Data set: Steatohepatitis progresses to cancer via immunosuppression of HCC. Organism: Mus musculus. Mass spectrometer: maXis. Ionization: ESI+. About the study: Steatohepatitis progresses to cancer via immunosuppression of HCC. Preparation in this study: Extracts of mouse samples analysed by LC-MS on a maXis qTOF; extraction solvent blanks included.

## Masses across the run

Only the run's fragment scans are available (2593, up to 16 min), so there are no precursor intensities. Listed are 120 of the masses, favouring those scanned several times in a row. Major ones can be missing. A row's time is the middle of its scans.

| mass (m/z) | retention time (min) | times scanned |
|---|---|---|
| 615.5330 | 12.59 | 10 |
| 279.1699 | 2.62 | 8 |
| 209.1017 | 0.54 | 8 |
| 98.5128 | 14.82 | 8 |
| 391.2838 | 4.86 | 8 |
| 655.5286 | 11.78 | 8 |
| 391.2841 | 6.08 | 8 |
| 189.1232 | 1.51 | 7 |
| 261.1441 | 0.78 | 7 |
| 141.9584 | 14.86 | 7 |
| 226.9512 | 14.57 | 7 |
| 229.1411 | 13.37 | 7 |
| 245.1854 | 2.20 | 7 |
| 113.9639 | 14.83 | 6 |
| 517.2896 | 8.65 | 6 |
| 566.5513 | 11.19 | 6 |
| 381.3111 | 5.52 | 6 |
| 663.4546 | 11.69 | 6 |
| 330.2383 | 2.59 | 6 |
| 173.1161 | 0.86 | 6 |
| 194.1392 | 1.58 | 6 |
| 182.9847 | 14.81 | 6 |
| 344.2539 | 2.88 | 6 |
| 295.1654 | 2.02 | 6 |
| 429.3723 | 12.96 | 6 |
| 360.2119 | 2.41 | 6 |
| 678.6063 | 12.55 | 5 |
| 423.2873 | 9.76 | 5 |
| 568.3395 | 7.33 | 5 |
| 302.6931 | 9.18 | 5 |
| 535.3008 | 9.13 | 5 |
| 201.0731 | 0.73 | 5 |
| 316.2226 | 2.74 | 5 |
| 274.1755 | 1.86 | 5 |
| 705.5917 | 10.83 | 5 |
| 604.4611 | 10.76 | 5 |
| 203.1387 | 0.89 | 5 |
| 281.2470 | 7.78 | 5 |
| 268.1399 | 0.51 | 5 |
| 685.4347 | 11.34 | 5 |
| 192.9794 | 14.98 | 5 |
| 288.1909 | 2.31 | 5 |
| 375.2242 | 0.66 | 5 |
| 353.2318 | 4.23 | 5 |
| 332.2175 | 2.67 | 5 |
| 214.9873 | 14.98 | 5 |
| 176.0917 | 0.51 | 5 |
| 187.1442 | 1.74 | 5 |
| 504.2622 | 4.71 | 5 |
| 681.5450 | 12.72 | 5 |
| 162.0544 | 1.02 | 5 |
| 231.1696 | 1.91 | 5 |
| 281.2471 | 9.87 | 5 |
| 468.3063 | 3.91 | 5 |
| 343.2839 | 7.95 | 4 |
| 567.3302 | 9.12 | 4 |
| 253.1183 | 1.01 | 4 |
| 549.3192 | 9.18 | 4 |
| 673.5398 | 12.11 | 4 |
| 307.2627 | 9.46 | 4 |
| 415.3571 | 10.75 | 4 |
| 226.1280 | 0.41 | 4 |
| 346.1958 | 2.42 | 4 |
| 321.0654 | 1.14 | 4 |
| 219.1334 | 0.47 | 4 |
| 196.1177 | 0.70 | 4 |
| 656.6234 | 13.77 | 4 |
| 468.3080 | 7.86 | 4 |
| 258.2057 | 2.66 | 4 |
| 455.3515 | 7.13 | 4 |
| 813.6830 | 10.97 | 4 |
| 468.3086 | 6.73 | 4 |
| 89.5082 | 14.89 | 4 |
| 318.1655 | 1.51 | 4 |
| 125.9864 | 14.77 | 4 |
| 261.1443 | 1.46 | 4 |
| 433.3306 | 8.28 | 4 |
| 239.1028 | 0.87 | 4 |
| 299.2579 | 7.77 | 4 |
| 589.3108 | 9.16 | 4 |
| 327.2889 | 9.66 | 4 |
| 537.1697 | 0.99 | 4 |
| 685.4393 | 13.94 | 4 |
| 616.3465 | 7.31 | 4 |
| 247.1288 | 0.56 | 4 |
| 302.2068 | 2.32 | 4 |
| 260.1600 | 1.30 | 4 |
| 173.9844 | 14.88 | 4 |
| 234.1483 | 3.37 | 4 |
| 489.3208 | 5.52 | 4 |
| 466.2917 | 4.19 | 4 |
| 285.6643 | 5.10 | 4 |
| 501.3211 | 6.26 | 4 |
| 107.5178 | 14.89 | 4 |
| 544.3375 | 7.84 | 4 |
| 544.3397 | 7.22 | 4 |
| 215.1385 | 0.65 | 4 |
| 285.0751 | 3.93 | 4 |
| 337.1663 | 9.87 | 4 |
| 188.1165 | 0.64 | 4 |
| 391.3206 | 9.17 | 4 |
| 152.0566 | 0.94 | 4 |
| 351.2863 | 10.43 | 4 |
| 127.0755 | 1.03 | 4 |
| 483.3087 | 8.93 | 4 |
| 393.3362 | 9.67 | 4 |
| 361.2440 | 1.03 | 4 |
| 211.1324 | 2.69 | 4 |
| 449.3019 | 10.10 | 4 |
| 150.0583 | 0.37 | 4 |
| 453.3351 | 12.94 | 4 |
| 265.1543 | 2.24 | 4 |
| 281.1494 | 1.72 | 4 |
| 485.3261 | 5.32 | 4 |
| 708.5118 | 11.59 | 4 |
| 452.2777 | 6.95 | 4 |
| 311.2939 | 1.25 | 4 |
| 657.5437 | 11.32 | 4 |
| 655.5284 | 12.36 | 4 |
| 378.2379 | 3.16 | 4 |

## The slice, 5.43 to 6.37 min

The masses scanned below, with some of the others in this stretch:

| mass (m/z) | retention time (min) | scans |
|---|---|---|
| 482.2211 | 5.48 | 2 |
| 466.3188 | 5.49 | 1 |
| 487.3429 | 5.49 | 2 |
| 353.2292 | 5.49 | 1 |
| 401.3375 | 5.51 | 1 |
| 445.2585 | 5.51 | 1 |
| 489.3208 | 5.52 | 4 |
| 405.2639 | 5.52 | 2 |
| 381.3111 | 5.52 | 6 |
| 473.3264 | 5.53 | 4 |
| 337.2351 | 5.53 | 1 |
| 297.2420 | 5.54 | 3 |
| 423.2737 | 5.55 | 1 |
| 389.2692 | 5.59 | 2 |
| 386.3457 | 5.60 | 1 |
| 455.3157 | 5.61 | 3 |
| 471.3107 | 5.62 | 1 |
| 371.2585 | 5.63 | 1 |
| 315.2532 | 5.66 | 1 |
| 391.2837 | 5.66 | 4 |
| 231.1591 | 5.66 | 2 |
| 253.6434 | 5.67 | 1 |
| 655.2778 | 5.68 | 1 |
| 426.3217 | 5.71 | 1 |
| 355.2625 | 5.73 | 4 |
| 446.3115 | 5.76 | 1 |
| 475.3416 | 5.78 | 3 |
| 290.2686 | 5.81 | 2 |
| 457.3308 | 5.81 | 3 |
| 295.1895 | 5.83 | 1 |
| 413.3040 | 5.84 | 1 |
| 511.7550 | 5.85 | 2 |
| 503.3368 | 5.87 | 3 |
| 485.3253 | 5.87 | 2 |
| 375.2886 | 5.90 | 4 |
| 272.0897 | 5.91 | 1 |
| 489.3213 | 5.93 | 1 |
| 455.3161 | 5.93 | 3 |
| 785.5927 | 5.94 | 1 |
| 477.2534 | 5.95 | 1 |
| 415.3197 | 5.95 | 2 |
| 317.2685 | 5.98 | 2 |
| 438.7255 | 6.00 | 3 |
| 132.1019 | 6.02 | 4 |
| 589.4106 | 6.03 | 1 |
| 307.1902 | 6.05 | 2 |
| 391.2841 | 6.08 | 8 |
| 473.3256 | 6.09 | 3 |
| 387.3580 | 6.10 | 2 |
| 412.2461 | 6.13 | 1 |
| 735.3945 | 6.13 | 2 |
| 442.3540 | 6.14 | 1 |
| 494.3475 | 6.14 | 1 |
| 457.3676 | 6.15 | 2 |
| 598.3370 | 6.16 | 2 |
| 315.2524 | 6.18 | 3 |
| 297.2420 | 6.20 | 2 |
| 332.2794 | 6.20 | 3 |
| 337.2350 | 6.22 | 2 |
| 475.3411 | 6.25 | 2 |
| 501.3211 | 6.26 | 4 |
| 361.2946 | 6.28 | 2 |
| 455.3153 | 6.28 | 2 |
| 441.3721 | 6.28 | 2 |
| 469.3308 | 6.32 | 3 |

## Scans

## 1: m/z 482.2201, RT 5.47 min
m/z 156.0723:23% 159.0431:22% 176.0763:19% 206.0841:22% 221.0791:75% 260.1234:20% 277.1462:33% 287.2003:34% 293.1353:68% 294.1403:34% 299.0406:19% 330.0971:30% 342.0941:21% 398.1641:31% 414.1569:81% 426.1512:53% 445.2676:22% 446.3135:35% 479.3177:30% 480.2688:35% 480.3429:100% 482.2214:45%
Mass differences fit C5H8 to 414.1569. No confident formula. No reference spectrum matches.

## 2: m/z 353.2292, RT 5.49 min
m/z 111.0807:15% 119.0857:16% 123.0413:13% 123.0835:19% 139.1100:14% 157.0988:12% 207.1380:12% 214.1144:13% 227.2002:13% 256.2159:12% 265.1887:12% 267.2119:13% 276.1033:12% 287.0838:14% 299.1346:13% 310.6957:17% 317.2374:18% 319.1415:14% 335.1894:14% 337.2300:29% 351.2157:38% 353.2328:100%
Low-mass fragments fit 119.0857 C9H11+, 111.0807 C7H11O+. No confident formula. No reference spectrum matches.

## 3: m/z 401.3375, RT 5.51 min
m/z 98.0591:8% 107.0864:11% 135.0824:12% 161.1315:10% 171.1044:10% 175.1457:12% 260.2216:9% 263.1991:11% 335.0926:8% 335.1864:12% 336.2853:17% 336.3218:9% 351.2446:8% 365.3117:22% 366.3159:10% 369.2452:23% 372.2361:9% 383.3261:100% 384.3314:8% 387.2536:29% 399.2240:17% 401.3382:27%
Mass differences fit H2O to 383.3261. Ranked ion formulas (unconfirmed): C22H45N2O4+, score 0.52. The first would be C22H44N2O4 as [M+H]+. Assuming C22H45N2O4+: fragment formulas: 383.3261 C22H43N2O3+, 260.2216 C14H30NO3+, 161.1315 C12H17+, 107.0864 C8H11+, 98.0591 C5H8NO+. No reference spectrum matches.

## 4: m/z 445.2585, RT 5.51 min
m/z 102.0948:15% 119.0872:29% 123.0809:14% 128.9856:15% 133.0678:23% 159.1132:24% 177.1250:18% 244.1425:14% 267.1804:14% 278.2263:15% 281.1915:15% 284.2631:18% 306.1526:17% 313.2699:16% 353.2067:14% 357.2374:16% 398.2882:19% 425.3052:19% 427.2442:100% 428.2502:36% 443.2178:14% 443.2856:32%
Low-mass fragments fit 123.0809 C8H11O+. No confident formula. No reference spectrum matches.

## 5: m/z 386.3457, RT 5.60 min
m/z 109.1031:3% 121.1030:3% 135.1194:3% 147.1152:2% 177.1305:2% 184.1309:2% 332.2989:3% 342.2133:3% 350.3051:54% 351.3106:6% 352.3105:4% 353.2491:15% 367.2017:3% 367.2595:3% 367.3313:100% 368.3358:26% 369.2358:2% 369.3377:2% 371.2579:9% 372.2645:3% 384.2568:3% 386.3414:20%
Ion formula probably C22H45N2O3+. What was isolated is the M+1 isotope of that ion. Estimated probability 0.87.

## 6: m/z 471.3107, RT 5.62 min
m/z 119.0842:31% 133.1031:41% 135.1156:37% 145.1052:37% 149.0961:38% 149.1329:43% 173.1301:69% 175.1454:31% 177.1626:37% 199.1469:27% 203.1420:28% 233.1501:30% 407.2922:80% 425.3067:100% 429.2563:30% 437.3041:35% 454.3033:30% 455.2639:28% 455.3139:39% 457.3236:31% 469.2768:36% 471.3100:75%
Ion formula C29H43O5+; adduct and structure open.

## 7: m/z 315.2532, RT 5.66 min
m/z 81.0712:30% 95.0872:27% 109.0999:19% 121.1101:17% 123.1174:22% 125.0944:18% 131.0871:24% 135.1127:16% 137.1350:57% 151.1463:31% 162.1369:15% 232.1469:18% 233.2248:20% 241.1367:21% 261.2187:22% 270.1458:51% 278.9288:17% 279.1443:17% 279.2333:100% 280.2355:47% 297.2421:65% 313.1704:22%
Ion formula probably C18H35O4+.

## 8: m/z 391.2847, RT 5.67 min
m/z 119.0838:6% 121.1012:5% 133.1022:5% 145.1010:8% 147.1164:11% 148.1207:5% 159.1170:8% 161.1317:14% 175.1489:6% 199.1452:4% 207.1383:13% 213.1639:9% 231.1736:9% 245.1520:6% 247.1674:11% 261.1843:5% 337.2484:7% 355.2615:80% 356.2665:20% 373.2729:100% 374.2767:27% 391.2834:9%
Ion formula C24H39O4+; adduct and structure open. Estimated probability 1.00. Class: Steroids and steroid derivatives.
Peak assignments:
  121.1012 C9H13+
  145.1010 C11H13+
  147.1164 C11H15+
  159.1170 C12H15+
  161.1317 C12H17+
  175.1489 C13H19+
  207.1383 C13H19O2+ loss of C11H20O2
  213.1639 C16H21+ loss of C8H18O4
  231.1736 C16H23O+ loss of C8H16O3
  261.1843 C17H25O2+ loss of C7H14O2
  355.2615 C24H35O2+ loss of 2 H2O
  373.2729 C24H37O3+ loss of H2O
  391.2834 C24H39O4+ precursor

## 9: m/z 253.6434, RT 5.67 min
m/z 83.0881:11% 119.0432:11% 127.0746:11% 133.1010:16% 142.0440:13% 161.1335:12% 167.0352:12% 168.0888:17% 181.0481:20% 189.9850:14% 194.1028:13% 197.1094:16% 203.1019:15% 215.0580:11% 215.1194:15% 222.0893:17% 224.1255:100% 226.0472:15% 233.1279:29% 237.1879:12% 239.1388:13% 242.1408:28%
No confident formula. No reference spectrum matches.

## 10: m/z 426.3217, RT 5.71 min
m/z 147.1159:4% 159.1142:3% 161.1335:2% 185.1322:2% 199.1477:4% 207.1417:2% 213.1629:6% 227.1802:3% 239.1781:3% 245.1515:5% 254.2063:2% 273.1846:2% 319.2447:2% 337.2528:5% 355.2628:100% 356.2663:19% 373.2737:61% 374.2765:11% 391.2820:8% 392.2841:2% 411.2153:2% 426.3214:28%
Putatively cholic acid (C24H40O5, [M+NH4]+): CC(CCC(=O)O)C1CCC2C3C(O)CC4CC(O)CCC4(C)C3CC(O)C12C. Compound class: Lipids and lipid-like molecules > Steroids and steroid derivatives.
Peak assignments:
  147.1159 C11H15+
  185.1322 C14H17+
  199.1477 C15H19+
  213.1629 C16H21+
  227.1802 C17H23+
  337.2528 C24H33O+
  355.2628 C24H35O2+
  373.2737 C24H37O3+ loss of 2 H2O + NH3
  426.3214 C24H44NO5+ precursor

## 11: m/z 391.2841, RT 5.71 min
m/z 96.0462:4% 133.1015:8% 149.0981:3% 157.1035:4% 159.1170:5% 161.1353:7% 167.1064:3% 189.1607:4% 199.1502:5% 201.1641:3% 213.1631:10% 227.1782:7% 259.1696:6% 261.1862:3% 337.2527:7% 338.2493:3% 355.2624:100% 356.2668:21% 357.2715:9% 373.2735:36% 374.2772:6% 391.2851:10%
Comes out with scan 10, and together they fit one molecule, C24H40O5, as [M+NH4]+ there and [M+H-H2O]+ here. So this ion is probably C24H39O4+.
Peak assignments:
  133.1015 C10H13+
  159.1170 C12H15+
  213.1631 C16H21+ loss of C8H18O4
  227.1782 C17H23+ loss of C7H16O4
  259.1696 C17H23O2+ loss of C7H16O2
  337.2527 C24H33O+ loss of 3 H2O
  355.2624 C24H35O2+ loss of 2 H2O
  373.2735 C24H37O3+ loss of H2O
  391.2851 C24H39O4+ precursor

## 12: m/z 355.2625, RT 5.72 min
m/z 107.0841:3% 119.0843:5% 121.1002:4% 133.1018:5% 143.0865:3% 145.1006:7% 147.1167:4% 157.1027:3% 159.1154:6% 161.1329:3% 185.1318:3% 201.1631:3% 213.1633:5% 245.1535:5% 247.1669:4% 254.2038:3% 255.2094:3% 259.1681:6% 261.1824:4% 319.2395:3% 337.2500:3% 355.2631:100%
Ion formula C24H35O2+; adduct and structure open. Estimated probability 1.00. Class: Steroids and steroid derivatives. Possibly formed in the source.
Peak assignments:
  121.1002 C9H13+
  133.1018 C10H13+
  145.1006 C11H13+
  147.1167 C11H15+
  161.1329 C12H17+ loss of C12H18O2
  185.1318 C14H17+ loss of C10H18O2
  201.1631 C15H21+ loss of C9H14O2
  213.1633 C16H21+ loss of C8H14O2
  245.1535 C16H21O2+ loss of C8H14
  254.2038 C19H26+•
  255.2094 C19H27+ loss of C5H8O2
  259.1681 C17H23O2+ loss of C7H12
  355.2631 C24H35O2+ precursor

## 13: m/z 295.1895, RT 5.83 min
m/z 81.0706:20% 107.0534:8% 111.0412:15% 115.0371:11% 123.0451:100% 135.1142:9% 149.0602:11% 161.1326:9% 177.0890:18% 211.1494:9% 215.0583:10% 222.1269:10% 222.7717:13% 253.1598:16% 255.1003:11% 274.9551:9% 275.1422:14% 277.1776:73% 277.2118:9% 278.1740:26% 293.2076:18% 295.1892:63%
Ion formula probably C17H27O4+.

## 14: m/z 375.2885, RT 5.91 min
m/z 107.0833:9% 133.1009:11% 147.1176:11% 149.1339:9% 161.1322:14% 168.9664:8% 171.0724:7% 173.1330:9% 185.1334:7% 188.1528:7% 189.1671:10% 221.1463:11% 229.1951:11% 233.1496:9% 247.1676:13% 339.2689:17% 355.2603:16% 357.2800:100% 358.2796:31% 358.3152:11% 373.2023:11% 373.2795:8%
Ion formula C24H39O3+; adduct and structure open. Estimated probability 1.00. Class: Steroids and steroid derivatives.
Peak assignments:
  133.1009 C10H13+
  147.1176 C11H15+
  161.1322 C12H17+
  173.1330 C13H17+
  229.1951 C17H25+ loss of C7H14O3
  339.2689 C24H35O+ loss of 2 H2O
  357.2800 C24H37O2+ loss of H2O

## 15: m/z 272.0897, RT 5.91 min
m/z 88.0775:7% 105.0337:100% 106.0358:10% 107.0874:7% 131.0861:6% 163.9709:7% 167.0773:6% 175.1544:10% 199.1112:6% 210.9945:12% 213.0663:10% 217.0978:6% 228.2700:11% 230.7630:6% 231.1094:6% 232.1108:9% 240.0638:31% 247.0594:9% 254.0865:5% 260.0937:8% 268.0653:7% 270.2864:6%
Mass differences fit CH4O to 240.0638. Low-mass fragments fit 131.0861 C10H11+. No confident formula. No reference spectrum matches.

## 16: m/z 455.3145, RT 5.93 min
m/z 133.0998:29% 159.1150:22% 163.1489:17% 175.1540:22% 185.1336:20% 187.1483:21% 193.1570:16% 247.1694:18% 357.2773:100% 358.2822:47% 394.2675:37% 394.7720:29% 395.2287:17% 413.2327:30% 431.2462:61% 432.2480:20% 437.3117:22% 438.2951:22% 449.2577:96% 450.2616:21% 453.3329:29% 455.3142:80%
Ion formula probably C29H43O4+. Much of the strong signal is not assigned to this ion.

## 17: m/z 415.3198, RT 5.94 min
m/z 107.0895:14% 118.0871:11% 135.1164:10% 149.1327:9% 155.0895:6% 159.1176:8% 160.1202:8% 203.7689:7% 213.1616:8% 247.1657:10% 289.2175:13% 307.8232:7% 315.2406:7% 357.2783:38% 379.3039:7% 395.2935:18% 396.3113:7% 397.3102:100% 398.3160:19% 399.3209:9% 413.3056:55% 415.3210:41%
Ion formula C27H43O3+; adduct and structure open. Estimated probability 0.99. Class: Steroids and steroid derivatives.
Peak assignments:
  135.1164 C10H15+
  149.1327 C11H17+
  159.1176 C12H15+
  357.2783 C24H37O2+ loss of C3H6O
  397.3102 C27H41O2+ loss of H2O
  415.3210 C27H43O3+ precursor

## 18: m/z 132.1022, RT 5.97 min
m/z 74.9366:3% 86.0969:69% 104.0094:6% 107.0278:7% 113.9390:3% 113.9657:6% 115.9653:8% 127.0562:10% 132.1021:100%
Likely formula C6H13NO2 ([M+H]+, ion C6H14NO2+). Estimated probability 0.96. Class: Carboxylic acids and derivatives.
Peak assignments:
  86.0969 C5H12N+ loss of CH2O2
  132.1021 C6H14NO2+ precursor
Ranked candidates for C6H13NO2 [M+H]+:
  Leucine, CC(C)CC(N)C(=O)O, p=19%
  Isoleucine, CCC(C)C(N)C(=O)O, p=5%
  not listed, p=76%

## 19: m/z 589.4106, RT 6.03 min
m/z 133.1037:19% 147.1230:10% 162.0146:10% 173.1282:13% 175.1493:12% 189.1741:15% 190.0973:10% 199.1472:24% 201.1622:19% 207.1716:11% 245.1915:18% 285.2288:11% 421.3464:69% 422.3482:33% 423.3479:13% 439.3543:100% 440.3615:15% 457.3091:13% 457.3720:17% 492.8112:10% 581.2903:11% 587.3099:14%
Ion formula C35H57O7+; adduct and structure open. This scan alone may not settle the call.

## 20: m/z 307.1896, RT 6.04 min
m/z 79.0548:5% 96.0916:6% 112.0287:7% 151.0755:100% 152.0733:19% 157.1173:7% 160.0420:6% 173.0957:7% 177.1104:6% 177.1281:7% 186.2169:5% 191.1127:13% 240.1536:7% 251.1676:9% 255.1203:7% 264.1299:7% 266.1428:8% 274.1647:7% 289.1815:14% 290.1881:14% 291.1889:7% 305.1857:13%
Ion formula C18H27O4+; adduct and structure open. Estimated probability 0.97.
Peak assignments:
  79.0548 C6H7+
  151.0755 C9H11O2+ loss of C9H16O2
  173.0957 C12H13O+ loss of C6H14O3
  177.1281 C12H17O+ loss of C6H10O3
  290.1881 C18H26O3+•
Ranked candidates for C18H26O4 [M+H]+:
  5'-Carboxy-gamma-chromanol, Cc1c(O)cc2c(c1C)OC(C)(CCCC(C)C(=O)O)CC2, p=21%
  not listed, p=79%

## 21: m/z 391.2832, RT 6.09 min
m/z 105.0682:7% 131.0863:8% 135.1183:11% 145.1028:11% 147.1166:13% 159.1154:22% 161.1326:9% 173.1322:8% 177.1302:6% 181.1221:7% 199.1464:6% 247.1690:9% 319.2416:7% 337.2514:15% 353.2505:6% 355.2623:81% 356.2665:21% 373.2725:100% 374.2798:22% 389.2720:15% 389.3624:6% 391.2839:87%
Ion formula C24H39O4+; adduct and structure open. Estimated probability 1.00. Class: Steroids and steroid derivatives.
Peak assignments:
  131.0863 C10H11+
  147.1166 C11H15+
  161.1326 C12H17+
  173.1322 C13H17+
  181.1221 C11H17O2+
  247.1690 C16H23O2+ loss of C8H16O2
  319.2416 C24H31+
  337.2514 C24H33O+ loss of 3 H2O
  355.2623 C24H35O2+ loss of 2 H2O
  373.2725 C24H37O3+ loss of H2O
  374.2798 C24H38O3+•
  391.2839 C24H39O4+ precursor

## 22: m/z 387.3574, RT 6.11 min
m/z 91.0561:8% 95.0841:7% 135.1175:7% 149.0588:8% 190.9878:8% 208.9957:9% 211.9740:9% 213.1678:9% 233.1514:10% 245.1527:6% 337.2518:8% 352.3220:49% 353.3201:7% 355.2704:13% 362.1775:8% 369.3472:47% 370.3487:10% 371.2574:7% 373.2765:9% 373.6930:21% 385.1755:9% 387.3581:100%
Ion formula probably C22H47N2O3+.

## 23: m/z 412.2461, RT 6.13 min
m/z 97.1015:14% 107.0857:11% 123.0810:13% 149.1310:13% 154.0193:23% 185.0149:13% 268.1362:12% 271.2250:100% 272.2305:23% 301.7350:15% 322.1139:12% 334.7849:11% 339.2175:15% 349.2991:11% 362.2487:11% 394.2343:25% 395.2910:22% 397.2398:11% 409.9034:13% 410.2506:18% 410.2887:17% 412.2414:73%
Level 3: LPE 13:0 | C18H38NO7P | [M+H]+.
Peak assignments:
  97.1015 C7H13+
  107.0857 C8H11+
  123.0810 C8H11O+
  394.2343 C18H37NO6P+ loss of H2O
  412.2414 C18H39NO7P+ precursor

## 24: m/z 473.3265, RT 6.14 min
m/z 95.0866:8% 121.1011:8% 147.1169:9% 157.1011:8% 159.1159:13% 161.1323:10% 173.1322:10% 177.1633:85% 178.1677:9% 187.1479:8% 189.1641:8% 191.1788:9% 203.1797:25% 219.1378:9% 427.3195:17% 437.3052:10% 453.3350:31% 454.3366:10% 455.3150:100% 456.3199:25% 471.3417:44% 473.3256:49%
Ion formula C29H45O5+; adduct and structure open. Estimated probability 0.99.
Peak assignments:
  121.1011 C9H13+
  147.1169 C11H15+
  157.1011 C12H13+
  159.1159 C12H15+
  161.1323 C12H17+
  173.1322 C13H17+
  177.1633 C13H21+
  187.1479 C14H19+
  189.1641 C14H21+
  191.1788 C14H23+
  203.1797 C15H23+
  219.1378 C14H19O2+
  427.3195 C28H43O3+ loss of CH2O2
  437.3052 C29H41O3+ loss of 2 H2O
  455.3150 C29H43O4+ loss of H2O
  473.3256 C29H45O5+ precursor

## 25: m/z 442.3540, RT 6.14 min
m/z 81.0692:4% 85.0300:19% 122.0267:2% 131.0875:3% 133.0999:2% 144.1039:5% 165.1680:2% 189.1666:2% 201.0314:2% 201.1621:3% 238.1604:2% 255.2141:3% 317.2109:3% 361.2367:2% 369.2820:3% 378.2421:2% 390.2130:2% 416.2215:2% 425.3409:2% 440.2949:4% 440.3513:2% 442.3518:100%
Ion formula probably C25H48NO5+. This scan alone may not settle the call.

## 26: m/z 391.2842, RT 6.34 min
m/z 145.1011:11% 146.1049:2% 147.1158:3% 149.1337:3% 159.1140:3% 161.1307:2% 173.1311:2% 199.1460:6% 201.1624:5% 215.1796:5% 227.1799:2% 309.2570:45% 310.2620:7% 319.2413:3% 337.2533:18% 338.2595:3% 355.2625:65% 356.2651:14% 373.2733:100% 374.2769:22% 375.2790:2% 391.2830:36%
[M+H]+, C24H38O4, CC(CCC(=O)O)C1CCC2C3CCC4CC(O)CCC4(C)C3CC(=O)C12C, 12-Ketolithocholic acid [level 2]. Class: Lipids and lipid-like molecules / Steroids and steroid derivatives.
Peak assignments:
  145.1011 C11H13+
  215.1796 C16H23+ loss of C8H16O4
  227.1799 C17H23+ loss of C7H16O4
  309.2570 C23H33+
  319.2413 C24H31+
  337.2533 C24H33O+ loss of 3 H2O
  355.2625 C24H35O2+ loss of 2 H2O
  373.2733 C24H37O3+ loss of H2O
  391.2830 C24H39O4+ precursor

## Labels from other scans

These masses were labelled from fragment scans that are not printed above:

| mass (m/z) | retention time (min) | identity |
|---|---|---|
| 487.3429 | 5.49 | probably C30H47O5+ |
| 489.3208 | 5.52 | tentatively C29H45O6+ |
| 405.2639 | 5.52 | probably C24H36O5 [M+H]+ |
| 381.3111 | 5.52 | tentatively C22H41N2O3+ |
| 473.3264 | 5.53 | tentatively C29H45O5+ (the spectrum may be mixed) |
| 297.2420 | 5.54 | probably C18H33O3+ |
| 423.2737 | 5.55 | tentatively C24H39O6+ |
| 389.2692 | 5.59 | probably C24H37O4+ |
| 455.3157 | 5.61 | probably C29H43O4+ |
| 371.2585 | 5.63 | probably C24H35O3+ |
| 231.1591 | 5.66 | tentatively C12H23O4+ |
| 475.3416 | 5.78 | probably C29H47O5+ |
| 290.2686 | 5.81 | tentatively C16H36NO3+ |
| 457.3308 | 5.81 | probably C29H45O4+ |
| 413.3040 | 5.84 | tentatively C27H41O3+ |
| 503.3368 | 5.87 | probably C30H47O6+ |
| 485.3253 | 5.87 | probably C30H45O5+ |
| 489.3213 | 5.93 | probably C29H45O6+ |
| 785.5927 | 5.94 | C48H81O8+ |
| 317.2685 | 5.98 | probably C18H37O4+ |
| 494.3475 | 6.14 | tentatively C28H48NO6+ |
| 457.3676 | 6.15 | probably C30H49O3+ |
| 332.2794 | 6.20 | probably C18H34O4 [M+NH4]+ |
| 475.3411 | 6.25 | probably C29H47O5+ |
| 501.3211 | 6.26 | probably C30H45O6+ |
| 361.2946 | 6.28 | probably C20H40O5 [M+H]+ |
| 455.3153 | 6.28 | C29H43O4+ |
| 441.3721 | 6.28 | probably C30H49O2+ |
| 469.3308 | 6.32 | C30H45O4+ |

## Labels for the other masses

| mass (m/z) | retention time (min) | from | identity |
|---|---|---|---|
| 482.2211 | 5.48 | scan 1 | unassigned |
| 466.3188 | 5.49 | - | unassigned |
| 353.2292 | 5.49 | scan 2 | unassigned |
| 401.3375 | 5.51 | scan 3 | unassigned |
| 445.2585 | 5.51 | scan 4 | unassigned |
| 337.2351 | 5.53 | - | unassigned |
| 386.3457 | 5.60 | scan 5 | perhaps an isotope peak of C22H45N2O3+ |
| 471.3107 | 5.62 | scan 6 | probably C29H43O5+ |
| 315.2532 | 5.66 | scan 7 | tentatively C18H35O4+ |
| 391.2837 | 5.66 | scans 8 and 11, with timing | probably [M+H-H2O]+ of the molecule that gives 426.3217 (putatively cholic acid) |
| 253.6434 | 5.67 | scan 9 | unassigned |
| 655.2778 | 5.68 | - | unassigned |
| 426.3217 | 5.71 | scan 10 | putatively cholic acid, C24H40O5 [M+NH4]+ |
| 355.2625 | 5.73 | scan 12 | C24H35O2+ |
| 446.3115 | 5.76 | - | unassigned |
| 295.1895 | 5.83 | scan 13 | tentatively C17H27O4+ |
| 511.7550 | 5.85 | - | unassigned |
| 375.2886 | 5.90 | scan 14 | C24H39O3+ |
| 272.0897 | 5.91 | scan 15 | unassigned |
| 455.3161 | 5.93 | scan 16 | tentatively C29H43O4+ (the spectrum may be mixed) |
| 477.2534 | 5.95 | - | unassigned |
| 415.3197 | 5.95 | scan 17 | C27H43O3+ |
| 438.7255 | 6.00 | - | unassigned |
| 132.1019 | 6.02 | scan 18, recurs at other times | probably C6H13NO2 [M+H]+ (perhaps background, or a peak's tail) |
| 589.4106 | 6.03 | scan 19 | probably C35H57O7+ |
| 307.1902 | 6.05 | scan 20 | C18H27O4+ |
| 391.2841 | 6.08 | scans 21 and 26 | putatively 12-Ketolithocholic acid, C24H38O4 [M+H]+ |
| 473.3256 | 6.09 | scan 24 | C29H45O5+ |
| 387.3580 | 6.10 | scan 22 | tentatively C22H47N2O3+ |
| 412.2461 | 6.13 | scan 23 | LPE 13:0, C18H38NO7P [M+H]+ |
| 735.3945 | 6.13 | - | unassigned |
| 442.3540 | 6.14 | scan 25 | tentatively C25H48NO5+ |
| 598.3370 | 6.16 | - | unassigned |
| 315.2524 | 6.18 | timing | probably [M+H]+ of the molecule that gives 332.2794 (C18H34O4) |
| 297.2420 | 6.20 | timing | probably [M+H-H2O]+ of the molecule that gives 332.2794 (C18H34O4) |
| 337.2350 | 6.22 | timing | probably [M+Na]+ of the molecule that gives 332.2794 (C18H34O4) |

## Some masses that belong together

- At 5.71 min, 2 masses probably come from one molecule, putatively cholic acid (C24H40O5): 426.3217 [M+NH4]+ and 391.2837 [M+H-H2O]+.
- At 6.20 min, 4 masses probably come from one molecule, C18H34O4: 332.2794 [M+NH4]+, 315.2524 [M+H]+, 337.2350 [M+Na]+ and 297.2420 [M+H-H2O]+.